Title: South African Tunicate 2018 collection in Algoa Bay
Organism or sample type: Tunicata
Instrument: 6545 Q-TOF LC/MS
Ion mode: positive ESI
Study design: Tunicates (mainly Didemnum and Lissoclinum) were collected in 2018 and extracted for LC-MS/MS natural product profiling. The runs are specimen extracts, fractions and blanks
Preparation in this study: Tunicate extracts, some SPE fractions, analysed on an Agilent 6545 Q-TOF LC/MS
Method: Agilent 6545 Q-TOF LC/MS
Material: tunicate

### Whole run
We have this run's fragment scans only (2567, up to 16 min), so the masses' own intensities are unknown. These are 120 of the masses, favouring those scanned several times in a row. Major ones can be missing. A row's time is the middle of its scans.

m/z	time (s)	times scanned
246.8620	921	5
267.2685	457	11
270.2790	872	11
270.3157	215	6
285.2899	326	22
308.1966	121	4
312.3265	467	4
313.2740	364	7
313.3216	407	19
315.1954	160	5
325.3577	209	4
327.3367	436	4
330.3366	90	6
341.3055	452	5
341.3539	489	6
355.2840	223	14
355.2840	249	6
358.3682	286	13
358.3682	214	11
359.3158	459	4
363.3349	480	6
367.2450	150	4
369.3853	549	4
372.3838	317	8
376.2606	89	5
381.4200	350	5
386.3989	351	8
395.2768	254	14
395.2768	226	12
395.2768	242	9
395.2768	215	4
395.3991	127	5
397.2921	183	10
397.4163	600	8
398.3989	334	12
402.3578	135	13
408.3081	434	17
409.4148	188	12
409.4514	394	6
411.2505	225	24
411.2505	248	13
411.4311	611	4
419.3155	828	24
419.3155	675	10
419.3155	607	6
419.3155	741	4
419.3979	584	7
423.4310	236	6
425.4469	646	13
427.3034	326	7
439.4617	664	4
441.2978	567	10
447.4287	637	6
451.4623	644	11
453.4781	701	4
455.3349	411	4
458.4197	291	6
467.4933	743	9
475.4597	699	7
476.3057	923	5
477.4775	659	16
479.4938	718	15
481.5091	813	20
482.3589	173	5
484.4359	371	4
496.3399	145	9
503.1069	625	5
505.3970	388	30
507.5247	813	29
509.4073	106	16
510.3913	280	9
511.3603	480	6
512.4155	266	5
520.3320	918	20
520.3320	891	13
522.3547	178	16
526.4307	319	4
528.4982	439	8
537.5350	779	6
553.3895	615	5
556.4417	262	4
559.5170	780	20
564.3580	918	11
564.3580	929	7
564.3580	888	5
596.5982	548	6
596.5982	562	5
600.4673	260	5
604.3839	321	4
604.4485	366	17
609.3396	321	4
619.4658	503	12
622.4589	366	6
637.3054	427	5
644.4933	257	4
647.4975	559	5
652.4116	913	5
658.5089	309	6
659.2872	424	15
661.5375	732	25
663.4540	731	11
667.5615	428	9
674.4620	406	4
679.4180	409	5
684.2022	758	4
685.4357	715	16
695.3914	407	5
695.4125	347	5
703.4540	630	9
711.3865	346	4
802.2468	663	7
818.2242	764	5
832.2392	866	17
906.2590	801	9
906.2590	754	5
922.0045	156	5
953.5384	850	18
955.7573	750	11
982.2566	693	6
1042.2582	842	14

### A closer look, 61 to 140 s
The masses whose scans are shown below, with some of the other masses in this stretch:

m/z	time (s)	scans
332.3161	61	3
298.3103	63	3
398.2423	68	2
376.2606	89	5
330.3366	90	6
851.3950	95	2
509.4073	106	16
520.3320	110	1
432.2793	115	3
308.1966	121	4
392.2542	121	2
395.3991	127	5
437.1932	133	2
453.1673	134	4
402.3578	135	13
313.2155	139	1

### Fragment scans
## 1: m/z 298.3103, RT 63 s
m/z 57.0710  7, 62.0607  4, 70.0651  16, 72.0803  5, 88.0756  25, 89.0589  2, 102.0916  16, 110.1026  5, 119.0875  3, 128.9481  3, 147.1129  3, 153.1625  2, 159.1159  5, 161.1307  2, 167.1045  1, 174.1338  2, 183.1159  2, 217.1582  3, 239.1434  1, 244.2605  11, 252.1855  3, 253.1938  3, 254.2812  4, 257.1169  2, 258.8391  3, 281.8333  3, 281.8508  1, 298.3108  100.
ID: Likely formula C19H39NO ([M+H]+, ion C19H40NO+).
Peaks: 62.0607 C2H8NO+; 70.0651 C4H8N+; 72.0803 C4H10N+; 88.0756 C4H10NO+; 102.0916 C5H12NO+; 298.3108 C19H40NO+ (precursor)

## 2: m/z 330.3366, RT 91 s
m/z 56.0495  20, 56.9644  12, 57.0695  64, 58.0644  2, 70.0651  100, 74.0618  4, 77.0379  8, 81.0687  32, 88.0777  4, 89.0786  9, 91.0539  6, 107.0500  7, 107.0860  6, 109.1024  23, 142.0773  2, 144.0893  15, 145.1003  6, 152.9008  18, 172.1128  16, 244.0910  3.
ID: The ion is C20H44NO2+.
Peaks: 57.0695 C4H9+; 107.0860 C8H11+

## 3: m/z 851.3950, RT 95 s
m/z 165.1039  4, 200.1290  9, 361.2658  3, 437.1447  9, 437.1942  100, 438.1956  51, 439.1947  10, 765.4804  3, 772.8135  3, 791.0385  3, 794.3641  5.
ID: Tentative composition C48H60NaO12+.
Peaks: 437.1447 C21H25O10+

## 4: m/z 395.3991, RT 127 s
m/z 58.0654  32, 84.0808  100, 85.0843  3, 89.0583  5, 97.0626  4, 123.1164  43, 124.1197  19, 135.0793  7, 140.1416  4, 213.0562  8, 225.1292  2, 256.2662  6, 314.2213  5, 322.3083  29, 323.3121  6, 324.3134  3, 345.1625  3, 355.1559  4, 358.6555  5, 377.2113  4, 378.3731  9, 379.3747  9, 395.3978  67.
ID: Tentatively N-(2,2,6,6-tetramethylpiperidin-4-yl)hexadecanamide, CCCCCCCCCCCCCCCC(=O)NC1CC(C)(C)NC(C)(C)C1 or a related isomer (C25H50N2O, [M+H]+). Likely class: Fatty Acyls.
Peaks: 58.0654 C3H8N+; 84.0808 C5H10N+; 123.1164 C9H15+; 135.0793 C9H11O+; 322.3083 C21H40NO+ loss of C4H11N; 378.3731 C25H48NO+ loss of NH3; 395.3978 C25H51N2O+ (precursor)

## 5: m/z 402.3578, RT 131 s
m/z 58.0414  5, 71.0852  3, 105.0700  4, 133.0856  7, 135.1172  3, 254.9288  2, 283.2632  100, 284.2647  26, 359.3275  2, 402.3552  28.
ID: Tentatively 2-hexadecanoyloxyethyl-bis(2-hydroxyethyl)-methylazanium, CCCCCCCCCCCCCCCC(=O)OCC[N+](C)(CCO)CCO or a related isomer (C23H48NO4, [M]+).
Peaks: 283.2632 C18H35O2+; 402.3552 C23H48NO4+ (precursor)

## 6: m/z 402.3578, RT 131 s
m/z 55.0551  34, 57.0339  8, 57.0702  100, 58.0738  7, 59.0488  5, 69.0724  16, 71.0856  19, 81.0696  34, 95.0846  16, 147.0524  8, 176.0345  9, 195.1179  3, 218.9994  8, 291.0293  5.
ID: Tentative composition C23H48NO4+.
Peaks: 55.0551 C4H7+; 57.0339 C3H5O+; 57.0702 C4H9+; 59.0488 C3H7O+; 71.0856 C5H11+; 81.0696 C6H9+; 95.0846 C7H11+

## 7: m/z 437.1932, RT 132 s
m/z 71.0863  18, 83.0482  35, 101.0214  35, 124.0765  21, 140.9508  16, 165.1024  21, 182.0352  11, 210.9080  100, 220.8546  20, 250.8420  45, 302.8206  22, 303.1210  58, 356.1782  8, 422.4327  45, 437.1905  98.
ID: The ion is C24H30NaO6+. This scan alone may not settle the call.

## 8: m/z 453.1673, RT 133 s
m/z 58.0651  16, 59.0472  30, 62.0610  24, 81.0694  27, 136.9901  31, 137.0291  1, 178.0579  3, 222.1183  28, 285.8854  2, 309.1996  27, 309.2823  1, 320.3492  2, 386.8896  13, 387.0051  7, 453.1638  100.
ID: By mass alone: 81.0694 C6H9+, 58.0651 C3H8N+.

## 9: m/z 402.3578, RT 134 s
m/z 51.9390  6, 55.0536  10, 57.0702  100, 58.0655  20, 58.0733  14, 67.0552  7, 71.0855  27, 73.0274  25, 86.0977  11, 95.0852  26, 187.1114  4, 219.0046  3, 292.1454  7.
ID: Tentative composition C23H48NO4+.
Peaks: 55.0536 C4H7+; 57.0702 C4H9+; 71.0855 C5H11+; 73.0274 C3H5O2+; 95.0852 C7H11+

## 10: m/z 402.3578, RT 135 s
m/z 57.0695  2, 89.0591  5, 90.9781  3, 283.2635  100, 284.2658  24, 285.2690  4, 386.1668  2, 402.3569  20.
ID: Tentatively 2-hexadecanoyloxyethyl-bis(2-hydroxyethyl)-methylazanium, CCCCCCCCCCCCCCCC(=O)OCC[N+](C)(CCO)CCO or a related isomer (C23H48NO4, [M]+).
Peaks: 283.2635 C18H35O2+; 402.3569 C23H48NO4+ (precursor)

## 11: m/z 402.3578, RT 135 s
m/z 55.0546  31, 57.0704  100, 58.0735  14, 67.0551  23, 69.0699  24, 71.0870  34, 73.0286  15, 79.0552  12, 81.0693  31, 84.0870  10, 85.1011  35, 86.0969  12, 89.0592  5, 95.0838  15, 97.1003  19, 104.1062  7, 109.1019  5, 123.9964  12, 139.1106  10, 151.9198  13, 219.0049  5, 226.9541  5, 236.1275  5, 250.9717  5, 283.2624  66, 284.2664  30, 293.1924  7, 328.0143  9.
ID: Tentative composition C23H48NO4+.
Peaks: 55.0546 C4H7+; 57.0704 C4H9+; 67.0551 C5H7+; 69.0699 C5H9+; 73.0286 C3H5O2+; 81.0693 C6H9+; 85.1011 C6H13+; 97.1003 C7H13+; 109.1019 C8H13+; 139.1106 C9H15O+; 283.2624 C18H35O2+

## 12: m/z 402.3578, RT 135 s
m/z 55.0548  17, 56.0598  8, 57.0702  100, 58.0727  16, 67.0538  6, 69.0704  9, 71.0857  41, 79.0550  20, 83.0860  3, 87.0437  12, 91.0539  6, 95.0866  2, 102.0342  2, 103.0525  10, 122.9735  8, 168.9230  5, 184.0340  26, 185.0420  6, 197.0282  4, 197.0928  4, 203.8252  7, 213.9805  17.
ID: Tentative composition C23H48NO4+.
Peaks: 55.0548 C4H7+; 57.0702 C4H9+; 67.0538 C5H7+; 69.0704 C5H9+; 71.0857 C5H11+; 79.0550 C6H7+; 87.0437 C4H7O2+; 91.0539 C7H7+

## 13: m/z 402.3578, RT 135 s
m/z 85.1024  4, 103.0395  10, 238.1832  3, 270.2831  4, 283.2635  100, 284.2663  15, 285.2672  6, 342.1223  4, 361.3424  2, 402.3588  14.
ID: Tentatively 2-hexadecanoyloxyethyl-bis(2-hydroxyethyl)-methylazanium, CCCCCCCCCCCCCCCC(=O)OCC[N+](C)(CCO)CCO or a related isomer (C23H48NO4, [M]+).
Peaks: 103.0395 C4H7O3+; 283.2635 C18H35O2+; 402.3588 C23H48NO4+ (precursor)

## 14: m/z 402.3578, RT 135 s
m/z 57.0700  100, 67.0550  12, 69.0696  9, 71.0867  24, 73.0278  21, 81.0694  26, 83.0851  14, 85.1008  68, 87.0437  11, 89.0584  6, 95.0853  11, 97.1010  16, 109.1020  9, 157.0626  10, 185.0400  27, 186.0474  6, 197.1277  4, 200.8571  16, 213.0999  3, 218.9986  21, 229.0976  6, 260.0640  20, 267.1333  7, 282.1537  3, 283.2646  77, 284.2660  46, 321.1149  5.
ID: Tentative composition C23H48NO4+.
Peaks: 57.0700 C4H9+; 67.0550 C5H7+; 69.0696 C5H9+; 73.0278 C3H5O2+; 81.0694 C6H9+; 83.0851 C6H11+; 85.1008 C6H13+; 87.0437 C4H7O2+; 95.0853 C7H11+; 97.1010 C7H13+; 109.1020 C8H13+

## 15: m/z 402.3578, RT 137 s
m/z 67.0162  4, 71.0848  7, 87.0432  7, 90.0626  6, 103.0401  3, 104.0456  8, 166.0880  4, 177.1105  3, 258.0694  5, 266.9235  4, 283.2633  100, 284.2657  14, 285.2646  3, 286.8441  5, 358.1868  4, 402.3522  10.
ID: Tentative composition C23H48NO4+.
Peaks: 71.0848 C5H11+; 87.0432 C4H7O2+; 283.2633 C18H35O2+

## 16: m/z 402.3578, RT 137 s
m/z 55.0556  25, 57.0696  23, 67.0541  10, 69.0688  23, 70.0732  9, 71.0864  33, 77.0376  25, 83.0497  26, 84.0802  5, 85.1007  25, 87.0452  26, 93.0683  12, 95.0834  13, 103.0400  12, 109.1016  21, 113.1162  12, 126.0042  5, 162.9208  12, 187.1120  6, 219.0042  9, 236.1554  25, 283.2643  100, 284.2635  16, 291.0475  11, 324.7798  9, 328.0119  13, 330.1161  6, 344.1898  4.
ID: Tentative composition C23H48NO4+.

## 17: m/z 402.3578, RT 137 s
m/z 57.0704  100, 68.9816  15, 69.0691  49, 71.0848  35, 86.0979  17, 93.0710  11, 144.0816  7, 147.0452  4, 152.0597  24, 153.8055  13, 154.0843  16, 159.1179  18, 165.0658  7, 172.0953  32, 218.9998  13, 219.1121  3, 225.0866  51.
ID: Tentative composition C23H48NO4+.

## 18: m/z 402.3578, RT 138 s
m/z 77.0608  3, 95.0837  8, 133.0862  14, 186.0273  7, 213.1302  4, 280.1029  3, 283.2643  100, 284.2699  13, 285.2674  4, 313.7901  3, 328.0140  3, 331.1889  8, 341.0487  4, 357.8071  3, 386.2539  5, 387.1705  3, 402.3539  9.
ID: The ion is C23H48NO4+. This scan alone may not settle the call.

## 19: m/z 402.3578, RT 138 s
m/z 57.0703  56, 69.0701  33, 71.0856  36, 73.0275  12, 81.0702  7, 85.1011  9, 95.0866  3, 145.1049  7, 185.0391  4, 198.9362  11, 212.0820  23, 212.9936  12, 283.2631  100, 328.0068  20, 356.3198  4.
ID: The ion is C23H48NO4+.
Peaks: 57.0703 C4H9+; 69.0701 C5H9+; 71.0856 C5H11+; 73.0275 C3H5O2+; 81.0702 C6H9+; 85.1011 C6H13+; 283.2631 C18H35O2+

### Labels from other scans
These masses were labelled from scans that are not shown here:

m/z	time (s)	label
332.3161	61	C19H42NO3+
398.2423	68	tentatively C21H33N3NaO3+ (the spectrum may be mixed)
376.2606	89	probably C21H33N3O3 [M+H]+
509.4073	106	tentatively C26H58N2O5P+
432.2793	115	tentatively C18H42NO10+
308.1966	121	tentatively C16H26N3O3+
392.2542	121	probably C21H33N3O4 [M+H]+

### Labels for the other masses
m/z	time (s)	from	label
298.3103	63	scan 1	probably C19H39NO [M+H]+
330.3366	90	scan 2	C20H44NO2+
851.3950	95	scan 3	tentatively C48H60NaO12+
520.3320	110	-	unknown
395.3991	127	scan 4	tentatively N-(2,2,6,6-tetramethylpiperidin-4-yl)hexadecanamide or an isomer, C25H50N2O [M+H]+, usually a lab contaminant
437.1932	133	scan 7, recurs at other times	probably C24H30NaO6+ (perhaps background, or a peak's tail)
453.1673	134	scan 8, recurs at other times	unknown (perhaps background, or a peak's tail)
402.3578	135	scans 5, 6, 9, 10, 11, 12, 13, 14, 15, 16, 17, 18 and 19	tentatively 2-hexadecanoyloxyethyl-bis(2-hydroxyethyl)-methylazanium or an isomer, C23H48NO4 [M]+, usually a lab contaminant
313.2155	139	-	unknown